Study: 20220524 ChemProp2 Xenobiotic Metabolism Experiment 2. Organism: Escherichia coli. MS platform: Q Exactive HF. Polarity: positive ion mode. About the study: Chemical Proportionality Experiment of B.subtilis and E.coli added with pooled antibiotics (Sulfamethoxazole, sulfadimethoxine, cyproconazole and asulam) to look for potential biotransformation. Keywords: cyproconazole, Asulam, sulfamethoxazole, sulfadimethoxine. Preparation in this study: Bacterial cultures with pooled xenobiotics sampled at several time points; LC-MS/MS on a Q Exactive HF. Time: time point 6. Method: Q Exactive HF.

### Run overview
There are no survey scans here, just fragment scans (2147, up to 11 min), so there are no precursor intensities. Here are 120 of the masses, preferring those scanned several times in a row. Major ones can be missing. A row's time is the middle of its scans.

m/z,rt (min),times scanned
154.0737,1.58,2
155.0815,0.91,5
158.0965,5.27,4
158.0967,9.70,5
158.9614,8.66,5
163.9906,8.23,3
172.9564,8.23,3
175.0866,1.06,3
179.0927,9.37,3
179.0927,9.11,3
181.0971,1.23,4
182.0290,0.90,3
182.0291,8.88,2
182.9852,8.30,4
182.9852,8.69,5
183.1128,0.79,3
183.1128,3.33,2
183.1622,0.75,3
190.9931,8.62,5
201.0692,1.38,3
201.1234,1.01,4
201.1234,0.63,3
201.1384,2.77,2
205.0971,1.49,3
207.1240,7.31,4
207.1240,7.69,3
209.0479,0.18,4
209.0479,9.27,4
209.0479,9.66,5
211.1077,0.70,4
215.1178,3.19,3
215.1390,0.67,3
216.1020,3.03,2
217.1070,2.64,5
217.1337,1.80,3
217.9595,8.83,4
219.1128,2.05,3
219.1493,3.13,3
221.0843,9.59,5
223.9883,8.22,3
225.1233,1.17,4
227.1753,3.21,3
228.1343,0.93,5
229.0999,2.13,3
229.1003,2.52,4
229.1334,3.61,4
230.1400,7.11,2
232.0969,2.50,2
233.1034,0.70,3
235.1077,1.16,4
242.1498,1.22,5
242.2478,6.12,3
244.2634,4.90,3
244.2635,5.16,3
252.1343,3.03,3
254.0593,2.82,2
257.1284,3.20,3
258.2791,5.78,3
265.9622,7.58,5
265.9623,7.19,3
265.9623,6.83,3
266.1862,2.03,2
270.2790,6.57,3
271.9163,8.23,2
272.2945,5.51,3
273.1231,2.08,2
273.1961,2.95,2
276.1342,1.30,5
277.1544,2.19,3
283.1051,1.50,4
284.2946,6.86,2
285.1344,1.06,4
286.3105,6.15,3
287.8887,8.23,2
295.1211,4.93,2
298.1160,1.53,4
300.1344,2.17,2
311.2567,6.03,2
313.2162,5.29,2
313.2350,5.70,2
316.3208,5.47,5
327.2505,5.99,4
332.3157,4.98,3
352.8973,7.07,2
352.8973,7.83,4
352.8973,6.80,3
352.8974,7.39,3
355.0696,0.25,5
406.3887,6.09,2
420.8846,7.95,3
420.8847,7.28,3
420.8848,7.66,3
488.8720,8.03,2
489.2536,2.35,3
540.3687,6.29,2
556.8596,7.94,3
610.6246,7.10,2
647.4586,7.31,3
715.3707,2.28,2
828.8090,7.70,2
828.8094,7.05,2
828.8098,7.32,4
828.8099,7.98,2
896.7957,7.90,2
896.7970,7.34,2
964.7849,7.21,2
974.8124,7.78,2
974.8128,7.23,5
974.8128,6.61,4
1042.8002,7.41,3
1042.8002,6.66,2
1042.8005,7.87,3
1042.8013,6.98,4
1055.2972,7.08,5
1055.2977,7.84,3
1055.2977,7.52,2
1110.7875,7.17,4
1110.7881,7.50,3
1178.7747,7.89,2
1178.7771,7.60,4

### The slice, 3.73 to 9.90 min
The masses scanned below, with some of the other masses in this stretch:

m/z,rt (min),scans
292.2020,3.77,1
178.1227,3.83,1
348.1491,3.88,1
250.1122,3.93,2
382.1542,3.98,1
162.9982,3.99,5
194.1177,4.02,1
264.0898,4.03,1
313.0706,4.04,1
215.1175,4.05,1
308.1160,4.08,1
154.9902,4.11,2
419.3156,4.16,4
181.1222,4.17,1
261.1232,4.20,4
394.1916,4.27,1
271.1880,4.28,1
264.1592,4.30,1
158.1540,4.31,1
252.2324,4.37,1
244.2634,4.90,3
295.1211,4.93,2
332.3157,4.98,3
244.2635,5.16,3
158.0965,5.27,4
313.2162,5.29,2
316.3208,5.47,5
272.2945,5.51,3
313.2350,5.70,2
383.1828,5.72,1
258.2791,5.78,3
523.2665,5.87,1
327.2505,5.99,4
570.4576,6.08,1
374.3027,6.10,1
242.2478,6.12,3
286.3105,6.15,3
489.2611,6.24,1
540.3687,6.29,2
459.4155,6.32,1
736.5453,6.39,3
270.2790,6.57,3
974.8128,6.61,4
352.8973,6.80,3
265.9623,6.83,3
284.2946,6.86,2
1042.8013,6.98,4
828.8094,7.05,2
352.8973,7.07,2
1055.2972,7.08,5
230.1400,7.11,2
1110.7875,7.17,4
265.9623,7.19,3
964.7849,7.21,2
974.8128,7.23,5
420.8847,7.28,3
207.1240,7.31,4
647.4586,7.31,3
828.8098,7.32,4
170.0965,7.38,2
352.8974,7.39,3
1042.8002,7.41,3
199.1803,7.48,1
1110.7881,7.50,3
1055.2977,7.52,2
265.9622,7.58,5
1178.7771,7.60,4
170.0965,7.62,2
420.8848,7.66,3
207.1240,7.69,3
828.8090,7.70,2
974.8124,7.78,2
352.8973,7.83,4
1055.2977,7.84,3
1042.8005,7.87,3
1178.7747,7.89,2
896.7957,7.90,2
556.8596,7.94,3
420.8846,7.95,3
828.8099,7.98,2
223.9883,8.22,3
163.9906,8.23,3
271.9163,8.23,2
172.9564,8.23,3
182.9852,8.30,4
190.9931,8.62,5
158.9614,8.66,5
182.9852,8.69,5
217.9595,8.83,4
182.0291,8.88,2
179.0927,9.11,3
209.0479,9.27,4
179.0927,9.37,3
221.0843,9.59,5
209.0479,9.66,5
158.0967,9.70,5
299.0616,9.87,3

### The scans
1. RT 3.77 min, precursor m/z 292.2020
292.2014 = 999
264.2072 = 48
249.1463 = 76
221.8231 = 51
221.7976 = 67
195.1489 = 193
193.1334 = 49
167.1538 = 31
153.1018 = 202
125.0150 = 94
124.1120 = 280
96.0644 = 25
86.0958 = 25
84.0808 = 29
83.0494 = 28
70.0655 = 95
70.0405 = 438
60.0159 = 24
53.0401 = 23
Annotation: Neutral losses: CO to 264.2072. Small ions: 124.1120 C8H14N+, 84.0808 C5H10N+, 83.0494 C5H7O+, 70.0655 C4H8N+, 70.0405 C2H4N3+. Commonly read as 70.0655 (proline immonium), though other structures fit. No formula scored well. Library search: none.

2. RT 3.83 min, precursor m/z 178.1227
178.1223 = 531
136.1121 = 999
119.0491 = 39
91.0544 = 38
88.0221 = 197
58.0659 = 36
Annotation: Ion C11H16NO+, likely [M+H]+ of C11H15NO; structure open. (p = 0.82).
Assigned peaks:
136.1121 = C9H14N+ loss of C2H2O
178.1223 = C11H16NO+ precursor

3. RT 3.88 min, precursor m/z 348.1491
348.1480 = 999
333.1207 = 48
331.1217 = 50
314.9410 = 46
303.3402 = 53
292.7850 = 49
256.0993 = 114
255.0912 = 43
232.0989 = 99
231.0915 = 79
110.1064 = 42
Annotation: Ion formula probably C24H18N3+. A better scan would help confirm this. (p = 0.69).
Assigned peaks:
231.0915 = C16H11N2+
232.0989 = C16H12N2+•
255.0912 = C18H11N2+ loss of C6H7N
256.0993 = C18H12N2+•
348.1480 = C24H18N3+ precursor

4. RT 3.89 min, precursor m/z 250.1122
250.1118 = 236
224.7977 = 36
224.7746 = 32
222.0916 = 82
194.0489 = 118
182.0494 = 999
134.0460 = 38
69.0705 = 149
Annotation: [M+H]+ of C11H15N5S; best candidate, uncertain: N-(3-methylbut-2-enyl)-2-methylsulfanyl-7H-purin-6-amine, CSc1nc(NCC=C(C)C)c2[nH]cnc2n1. (p = 0.61).
Possible structures for C11H15N5S [M+H]+ (probability):
N-(3-methylbut-2-enyl)-2-methylsulfanyl-7H-purin-6-amine, CSc1nc(NCC=C(C)C)c2[nH]cnc2n1: 0.61
other: 0.39
Assigned peaks:
69.0705 = C5H9+
182.0494 = C6H8N5S+ loss of C5H8
194.0489 = C7H8N5S+ loss of C4H8
250.1118 = C11H16N5S+ precursor

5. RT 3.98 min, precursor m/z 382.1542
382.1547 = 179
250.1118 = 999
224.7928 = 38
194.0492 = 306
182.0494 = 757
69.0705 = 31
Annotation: [M+H]+ of C16H23N5O4S, probably CSc1nc(NCC=C(C)C)c2ncn(C3OC(CO)C(O)C3O)c2n1. (p = 0.78). Class: Purine nucleosides.
Possible structures for C16H23N5O4S [M+H]+ (probability):
CSc1nc(NCC=C(C)C)c2ncn(C3OC(CO)C(O)C3O)c2n1: 0.78
other: 0.22
Assigned peaks:
250.1118 = C11H16N5S+
382.1547 = C16H24N5O4S+ precursor

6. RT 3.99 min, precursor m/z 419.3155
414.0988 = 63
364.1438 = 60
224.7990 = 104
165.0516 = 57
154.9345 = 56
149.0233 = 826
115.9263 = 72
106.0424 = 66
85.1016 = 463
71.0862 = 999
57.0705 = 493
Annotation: Ion C26H43O4+, likely [M+H]+ of C26H42O4; structure open. (p = 0.96). Class: Benzene and substituted derivatives.
Assigned peaks:
57.0705 = C4H9+
71.0862 = C5H11+
85.1016 = C6H13+
149.0233 = C8H5O3+

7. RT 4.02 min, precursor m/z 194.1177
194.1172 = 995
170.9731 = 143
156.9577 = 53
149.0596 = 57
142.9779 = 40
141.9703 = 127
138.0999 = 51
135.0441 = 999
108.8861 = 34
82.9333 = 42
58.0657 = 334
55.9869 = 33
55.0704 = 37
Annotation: Ion formula C11H16NO2+; adduct and structure open. A better scan would help confirm this. (p = 0.98).
Assigned peaks:
58.0657 = C3H8N+
135.0441 = C8H7O2+ loss of C3H9N
149.0596 = C9H9O2+ loss of C2H7N
194.1172 = C11H16NO2+ precursor

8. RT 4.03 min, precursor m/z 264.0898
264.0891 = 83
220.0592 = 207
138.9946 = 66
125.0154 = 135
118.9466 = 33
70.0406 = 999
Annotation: Ion formula probably C13H15ClN3O+. (p = 0.59).
Assigned peaks:
125.0154 = C7H6Cl+
138.9946 = C7H4ClO+
264.0891 = C13H15ClN3O+ precursor

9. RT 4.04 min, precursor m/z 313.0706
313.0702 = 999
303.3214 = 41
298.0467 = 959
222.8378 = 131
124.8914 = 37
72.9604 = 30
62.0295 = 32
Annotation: Ion C17H13O6+, likely [M+H]+ of C17H12O6; structure open. (p = 0.89).
Possible structures for C17H14O7 [M+H-H2O]+ (probability):
malvidin, COc1cc(-c2[o+]c3cc(O)cc(O)c3cc2O)cc(OC)c1[O-]: 0.15
other: 0.85
Assigned peaks:
298.0467 = C16H10O6+•
313.0702 = C17H13O6+ precursor

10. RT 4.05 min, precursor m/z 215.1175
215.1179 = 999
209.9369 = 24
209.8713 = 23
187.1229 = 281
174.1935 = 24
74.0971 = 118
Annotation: Ion C13H15N2O+, likely [M+H]+ of C13H14N2O; structure open. (p = 0.71).
Assigned peaks:
187.1229 = C12H15N2+ loss of CO
215.1179 = C13H15N2O+ precursor

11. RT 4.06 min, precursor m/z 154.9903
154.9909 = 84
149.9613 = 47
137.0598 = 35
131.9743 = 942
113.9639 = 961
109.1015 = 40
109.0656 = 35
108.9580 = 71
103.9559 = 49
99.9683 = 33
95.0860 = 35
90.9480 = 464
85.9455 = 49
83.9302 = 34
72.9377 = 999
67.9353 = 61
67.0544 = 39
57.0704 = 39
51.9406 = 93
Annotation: Likely inorganic or metal-containing ion. (p = 0.80)

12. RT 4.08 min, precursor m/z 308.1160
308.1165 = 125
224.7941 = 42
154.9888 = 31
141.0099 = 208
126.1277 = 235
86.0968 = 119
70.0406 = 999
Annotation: Ion C15H19ClN3O2+, likely [M+H]+ of C15H18ClN3O2; structure open. (p = 0.86).
Assigned peaks:
86.0968 = C5H12N+
126.1277 = C8H16N+
141.0099 = C7H6ClO+
308.1165 = C15H19ClN3O2+ precursor

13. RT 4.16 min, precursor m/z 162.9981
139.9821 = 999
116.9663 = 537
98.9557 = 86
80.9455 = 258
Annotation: Likely inorganic or metal-containing ion. (p = 0.80)

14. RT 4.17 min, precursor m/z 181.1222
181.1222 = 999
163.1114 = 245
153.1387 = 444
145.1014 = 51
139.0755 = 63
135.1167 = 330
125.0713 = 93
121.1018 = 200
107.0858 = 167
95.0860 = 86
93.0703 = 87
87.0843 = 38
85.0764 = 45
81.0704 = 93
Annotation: [M+H]+ of C11H16O2; best candidate, uncertain: Dihydroactinidiolide, CC1(C)CCCC2(C)OC(=O)C=C12. (p = 0.58). Class: Benzofurans.
Possible structures for C11H16O2 [M+H]+ (probability):
Dihydroactinidiolide, CC1(C)CCCC2(C)OC(=O)C=C12: 0.58
2-(3,3-dimethyl-2-bicyclo[2.2.1]heptanylidene)acetic acid, CC1(C)C(=CC(=O)O)C2CCC1C2: 0.03
other: 0.39
Assigned peaks:
81.0704 = C6H9+
93.0703 = C7H9+ loss of C4H8O2
95.0860 = C7H11+ loss of C4H6O2
107.0858 = C8H11+ loss of C3H6O2
121.1018 = C9H13+ loss of C2H4O2
135.1167 = C10H15+ loss of CH2O2
139.0755 = C8H11O2+ loss of C3H6
145.1014 = C11H13+ loss of 2 H2O
163.1114 = C11H15O+ loss of H2O
181.1222 = C11H17O2+ precursor

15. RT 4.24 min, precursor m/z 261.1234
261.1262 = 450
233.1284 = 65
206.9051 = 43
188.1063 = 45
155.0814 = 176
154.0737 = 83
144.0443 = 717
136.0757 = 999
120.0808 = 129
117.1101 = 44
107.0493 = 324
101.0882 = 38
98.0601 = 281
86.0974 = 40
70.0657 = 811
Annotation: Likely cyclo(tyrosyl-prolyl), O=C1NC(Cc2ccc(O)cc2)C(=O)N2CCCC12 or a close isomer (C14H16N2O3, [M+H]+). (p = 0.84). Class: Carboxylic acids and derivatives.
Assigned peaks:
70.0657 = C4H8N+
86.0974 = C5H12N+
98.0601 = C5H8NO+
107.0493 = C7H7O+
120.0808 = C8H10N+
136.0757 = C8H10NO+
144.0443 = C9H6NO+
155.0814 = C7H11N2O2+
188.1063 = C12H14NO+ loss of C2H3NO2
233.1284 = C13H17N2O2+ loss of CO
261.1262 = C14H17N2O3+ precursor

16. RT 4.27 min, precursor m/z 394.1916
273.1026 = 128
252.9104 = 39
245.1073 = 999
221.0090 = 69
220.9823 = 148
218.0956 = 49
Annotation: Ion formula probably C26H24N3O+. (p = 0.55).
Assigned peaks:
245.1073 = C17H13N2+
273.1026 = C18H13N2O+

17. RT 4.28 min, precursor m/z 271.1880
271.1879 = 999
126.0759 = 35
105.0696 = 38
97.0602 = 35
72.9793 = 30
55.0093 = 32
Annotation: Ion formula C13H28NaO4+; adduct and structure open. Another ion of the same compound would help confirm this.

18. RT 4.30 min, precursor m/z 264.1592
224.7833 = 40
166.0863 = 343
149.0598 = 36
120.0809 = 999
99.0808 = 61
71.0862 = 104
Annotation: Ion C15H22NO3+, likely [M+H]+ of C15H21NO3; structure open. (p = 0.97). Class: Carboxylic acids and derivatives.
Possible structures for C15H21NO3 [M+H]+ (probability):
Phe-C6:0, CCCCCC(=O)NC(Cc1ccccc1)C(=O)O: 0.10
2-(4-methylpentanoylamino)-3-phenylpropanoic acid, CC(C)CCC(=O)NC(Cc1ccccc1)C(=O)O: 0.07
other: 0.83
Assigned peaks:
71.0862 = C5H11+
99.0808 = C6H11O+
120.0809 = C8H10N+
166.0863 = C9H12NO2+ loss of C6H10O

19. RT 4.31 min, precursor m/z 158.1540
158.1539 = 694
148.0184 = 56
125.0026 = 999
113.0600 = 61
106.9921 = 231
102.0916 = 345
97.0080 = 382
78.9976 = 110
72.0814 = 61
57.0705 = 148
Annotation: Ion C9H20NO+, likely [M+H]+ of C9H19NO; structure open.

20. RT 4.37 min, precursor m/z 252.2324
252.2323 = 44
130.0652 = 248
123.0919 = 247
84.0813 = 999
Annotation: Ion formula probably C16H30NO+. (p = 0.63).
Assigned peaks:
84.0813 = C5H10N+
252.2323 = C16H30NO+ precursor

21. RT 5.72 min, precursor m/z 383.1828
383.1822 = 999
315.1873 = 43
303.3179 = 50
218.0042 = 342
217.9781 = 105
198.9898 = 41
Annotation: Ion formula probably C21H28NaO5+.

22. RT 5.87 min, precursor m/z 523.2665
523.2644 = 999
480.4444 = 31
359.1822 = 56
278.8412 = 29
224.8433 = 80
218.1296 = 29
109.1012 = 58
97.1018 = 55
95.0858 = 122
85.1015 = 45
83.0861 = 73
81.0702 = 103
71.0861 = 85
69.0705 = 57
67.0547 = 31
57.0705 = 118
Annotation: Small ions: 109.1012 C8H13+, 97.1018 C7H13+, 95.0858 C7H11+, 85.1015 C6H13+, 83.0861 C6H11+, 81.0702 C6H9+, 71.0861 C5H11+, 67.0547 C5H7+, 57.0705 C4H9+. No formula scored well. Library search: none.

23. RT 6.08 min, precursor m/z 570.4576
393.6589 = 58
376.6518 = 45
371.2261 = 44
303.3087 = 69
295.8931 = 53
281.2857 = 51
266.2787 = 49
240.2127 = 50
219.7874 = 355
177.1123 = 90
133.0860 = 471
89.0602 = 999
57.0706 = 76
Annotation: Ion C29H64NO9+, likely [M+NH4]+ of C29H60O9; structure open. (p = 0.86). Class: Organooxygen compounds. A better scan would help confirm this.
Possible structures for C29H60O9 [M+NH4]+ (probability):
CCCCCCCCCCCCCOCCOCCOCCOCCOCCOCCOCCOCCO: 0.29
CC(C)CCCCCCCCCCOCCOCCOCCOCCOCCOCCOCCOCCO: 0.04
CCCCCCCCCCCCOCC(C)OCCOCCOCCOCCOCCOCCOCCO: 0.03
other: 0.64
Assigned peaks:
57.0706 = C4H9+
89.0602 = C4H9O2+
133.0860 = C6H13O3+
177.1123 = C8H17O4+

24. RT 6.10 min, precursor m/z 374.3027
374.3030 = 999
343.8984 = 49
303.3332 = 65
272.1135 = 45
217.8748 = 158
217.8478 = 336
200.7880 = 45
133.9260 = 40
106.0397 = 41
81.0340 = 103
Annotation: Ion formula C22H41NNaO2+; adduct and structure open. Another ion of the same compound would help confirm this.

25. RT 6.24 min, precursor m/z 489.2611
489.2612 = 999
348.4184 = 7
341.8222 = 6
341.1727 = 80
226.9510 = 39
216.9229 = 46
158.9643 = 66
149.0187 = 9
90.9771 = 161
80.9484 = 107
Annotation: Ion formula probably C29H38NaO5+. Another ion of the same compound would help confirm this.

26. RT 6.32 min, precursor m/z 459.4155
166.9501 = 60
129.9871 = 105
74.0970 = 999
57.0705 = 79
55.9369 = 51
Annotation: Small ions: 74.0970 C4H12N+. Ranked ion formulas (unconfirmed): C26H55N2O4+, score 0.10. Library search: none.

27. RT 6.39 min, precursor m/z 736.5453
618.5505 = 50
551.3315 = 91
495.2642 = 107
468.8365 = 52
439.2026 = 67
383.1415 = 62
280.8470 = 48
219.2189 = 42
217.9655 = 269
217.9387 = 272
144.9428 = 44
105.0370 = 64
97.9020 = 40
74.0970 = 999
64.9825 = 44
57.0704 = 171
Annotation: Small ions: 74.0970 C4H12N+, 57.0704 C4H9+. No formula scored well. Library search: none.

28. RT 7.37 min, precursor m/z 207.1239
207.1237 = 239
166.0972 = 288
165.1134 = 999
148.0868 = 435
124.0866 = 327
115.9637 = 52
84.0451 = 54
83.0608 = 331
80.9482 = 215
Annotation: Ion formula C10H15N4O+; adduct and structure open. (p = 1.00).
Assigned peaks:
83.0608 = C4H7N2+
84.0451 = C4H6NO+
124.0866 = C6H10N3+ loss of C4H5NO
148.0868 = C8H10N3+ loss of C2H5NO
165.1134 = C8H13N4+ loss of C2H2O
166.0972 = C8H12N3O+ loss of C2H3N
207.1237 = C10H15N4O+ precursor

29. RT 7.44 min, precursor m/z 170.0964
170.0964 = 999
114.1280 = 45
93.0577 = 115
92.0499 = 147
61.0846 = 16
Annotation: Ion formula C12H12N+; adduct and structure open. (p = 1.00). Class: Benzene and substituted derivatives.
Assigned peaks:
92.0499 = C6H6N+ loss of C6H6
93.0577 = C6H7N+•
170.0964 = C12H12N+ precursor

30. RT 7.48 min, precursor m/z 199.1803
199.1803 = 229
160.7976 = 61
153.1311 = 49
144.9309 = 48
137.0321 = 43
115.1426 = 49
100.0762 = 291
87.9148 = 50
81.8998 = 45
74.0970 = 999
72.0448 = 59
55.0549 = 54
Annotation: Ion C11H23N2O+, likely [M+H]+ of C11H22N2O; structure open. (p = 0.93). Class: Organic carbonic acids and derivatives.
Possible structures for C11H22N2O [M+H]+ (probability):
3-cyclohexyl-1,1-diethylurea, CCN(CC)C(=O)NC1CCCCC1: 0.20
other: 0.80
Assigned peaks:
55.0549 = C4H7+
72.0448 = C3H6NO+
74.0970 = C4H12N+
100.0762 = C5H10NO+ loss of C6H13N
199.1803 = C11H23N2O+ precursor

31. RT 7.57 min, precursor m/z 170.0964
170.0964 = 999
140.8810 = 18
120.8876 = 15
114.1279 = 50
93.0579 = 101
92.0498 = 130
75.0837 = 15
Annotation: Ion formula C12H12N+; adduct and structure open. (p = 1.00). Class: Benzene and substituted derivatives.
Assigned peaks:
92.0498 = C6H6N+ loss of C6H6
93.0579 = C6H7N+•
170.0964 = C12H12N+ precursor

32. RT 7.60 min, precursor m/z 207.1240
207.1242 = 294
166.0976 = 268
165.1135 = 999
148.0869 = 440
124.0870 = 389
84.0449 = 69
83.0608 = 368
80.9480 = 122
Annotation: Ion formula C10H15N4O+; adduct and structure open. (p = 1.00).
Assigned peaks:
83.0608 = C4H7N2+
84.0449 = C4H6NO+
124.0870 = C6H10N3+ loss of C4H5NO
148.0869 = C8H10N3+ loss of C2H5NO
165.1135 = C8H13N4+ loss of C2H2O
166.0976 = C8H12N3O+ loss of C2H3N
207.1242 = C10H15N4O+ precursor

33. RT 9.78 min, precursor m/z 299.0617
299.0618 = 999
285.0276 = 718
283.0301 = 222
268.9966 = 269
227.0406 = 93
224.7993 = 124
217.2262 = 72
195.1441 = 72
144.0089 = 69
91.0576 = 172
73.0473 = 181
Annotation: Likely metal adduct ion. (p = 0.52)

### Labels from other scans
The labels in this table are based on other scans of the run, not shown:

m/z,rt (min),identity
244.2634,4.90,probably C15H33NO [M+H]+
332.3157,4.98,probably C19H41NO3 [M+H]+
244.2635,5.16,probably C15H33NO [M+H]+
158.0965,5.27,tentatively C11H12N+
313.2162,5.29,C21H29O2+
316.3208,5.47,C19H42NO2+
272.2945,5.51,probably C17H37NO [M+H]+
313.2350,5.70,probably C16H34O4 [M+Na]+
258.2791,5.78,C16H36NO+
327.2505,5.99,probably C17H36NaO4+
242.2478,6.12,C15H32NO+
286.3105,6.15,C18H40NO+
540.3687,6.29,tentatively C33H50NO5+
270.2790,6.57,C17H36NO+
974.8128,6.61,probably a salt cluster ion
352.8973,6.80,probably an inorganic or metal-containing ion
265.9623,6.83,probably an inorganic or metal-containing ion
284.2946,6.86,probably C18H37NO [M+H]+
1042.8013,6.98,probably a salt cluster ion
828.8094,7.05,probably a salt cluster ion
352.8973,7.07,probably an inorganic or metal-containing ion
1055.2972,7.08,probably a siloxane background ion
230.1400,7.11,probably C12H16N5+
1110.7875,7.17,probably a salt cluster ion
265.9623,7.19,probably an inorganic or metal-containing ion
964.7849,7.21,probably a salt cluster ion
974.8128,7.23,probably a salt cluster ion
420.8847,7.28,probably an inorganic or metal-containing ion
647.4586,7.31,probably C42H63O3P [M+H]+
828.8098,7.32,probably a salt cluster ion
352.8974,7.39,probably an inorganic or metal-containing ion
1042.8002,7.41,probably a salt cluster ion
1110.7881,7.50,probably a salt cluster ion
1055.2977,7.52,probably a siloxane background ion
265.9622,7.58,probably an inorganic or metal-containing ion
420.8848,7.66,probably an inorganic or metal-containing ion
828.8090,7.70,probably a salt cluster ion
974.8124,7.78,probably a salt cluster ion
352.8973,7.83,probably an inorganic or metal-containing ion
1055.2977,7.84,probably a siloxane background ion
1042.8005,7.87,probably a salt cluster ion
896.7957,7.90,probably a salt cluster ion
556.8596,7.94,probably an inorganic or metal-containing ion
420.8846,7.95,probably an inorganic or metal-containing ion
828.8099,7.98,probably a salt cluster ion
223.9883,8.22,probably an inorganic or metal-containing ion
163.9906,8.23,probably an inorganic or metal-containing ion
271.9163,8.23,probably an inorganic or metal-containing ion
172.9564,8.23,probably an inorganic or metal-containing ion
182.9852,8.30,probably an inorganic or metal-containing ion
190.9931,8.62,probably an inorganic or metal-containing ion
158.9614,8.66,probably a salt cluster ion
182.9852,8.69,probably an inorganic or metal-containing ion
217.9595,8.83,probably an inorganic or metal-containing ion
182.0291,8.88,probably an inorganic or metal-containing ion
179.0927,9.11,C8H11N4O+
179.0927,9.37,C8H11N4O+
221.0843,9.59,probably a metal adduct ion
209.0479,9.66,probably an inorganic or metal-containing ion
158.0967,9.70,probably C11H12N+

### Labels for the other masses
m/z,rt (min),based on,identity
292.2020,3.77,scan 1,unknown
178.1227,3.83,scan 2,probably C11H15NO [M+H]+
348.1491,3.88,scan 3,tentatively C24H18N3+
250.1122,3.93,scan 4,"tentatively N-(3-methylbut-2-enyl)-2-methylsulfanyl-7H-purin-6-amine, C11H15N5S [M+H]+"
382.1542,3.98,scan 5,"likely CSc1nc(NCC=C(C)C)c2ncn(C3OC(CO)C(O)C3O)c2n1, C16H23N5O4S [M+H]+"
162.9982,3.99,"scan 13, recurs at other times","probably an inorganic or metal-containing ion (perhaps background, or a peak's tail)"
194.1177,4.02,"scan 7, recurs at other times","probably C11H16NO2+ (perhaps background, or a peak's tail)"
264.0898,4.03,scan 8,tentatively C13H15ClN3O+
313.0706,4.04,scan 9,probably C17H12O6 [M+H]+
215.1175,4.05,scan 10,probably C13H14N2O [M+H]+
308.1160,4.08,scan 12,probably C15H18ClN3O2 [M+H]+
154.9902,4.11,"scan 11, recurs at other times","probably an inorganic or metal-containing ion (perhaps background, or a peak's tail)"
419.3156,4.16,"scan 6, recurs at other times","probably C26H42O4 [M+H]+ (perhaps background, or a peak's tail)"
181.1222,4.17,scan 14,"tentatively Dihydroactinidiolide, C11H16O2 [M+H]+"
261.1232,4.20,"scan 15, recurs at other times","likely cyclo(tyrosyl-prolyl) or an isomer, C14H16N2O3 [M+H]+ (perhaps background, or a peak's tail)"
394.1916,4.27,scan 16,tentatively C26H24N3O+
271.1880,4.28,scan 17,probably C13H28NaO4+
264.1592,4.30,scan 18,probably C15H21NO3 [M+H]+
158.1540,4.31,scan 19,probably C9H19NO [M+H]+
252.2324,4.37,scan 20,tentatively C16H30NO+
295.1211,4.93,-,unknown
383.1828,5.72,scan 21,tentatively C21H28NaO5+
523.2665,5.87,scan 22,unknown
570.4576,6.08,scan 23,probably C29H60O9 [M+NH4]+
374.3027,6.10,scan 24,probably C22H41NNaO2+
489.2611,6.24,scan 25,tentatively C29H38NaO5+
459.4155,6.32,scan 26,unknown
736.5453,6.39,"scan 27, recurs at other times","unknown (perhaps background, or a peak's tail)"
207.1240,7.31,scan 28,C10H15N4O+
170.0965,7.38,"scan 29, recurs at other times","C12H12N+ (perhaps background, or a peak's tail)"
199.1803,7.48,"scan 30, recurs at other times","probably C11H22N2O [M+H]+ (perhaps background, or a peak's tail)"
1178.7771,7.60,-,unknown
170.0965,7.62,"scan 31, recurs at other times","C12H12N+ (perhaps background, or a peak's tail)"
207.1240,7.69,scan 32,C10H15N4O+
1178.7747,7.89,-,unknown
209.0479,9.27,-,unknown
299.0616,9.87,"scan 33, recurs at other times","probably a metal adduct ion (perhaps background, or a peak's tail)"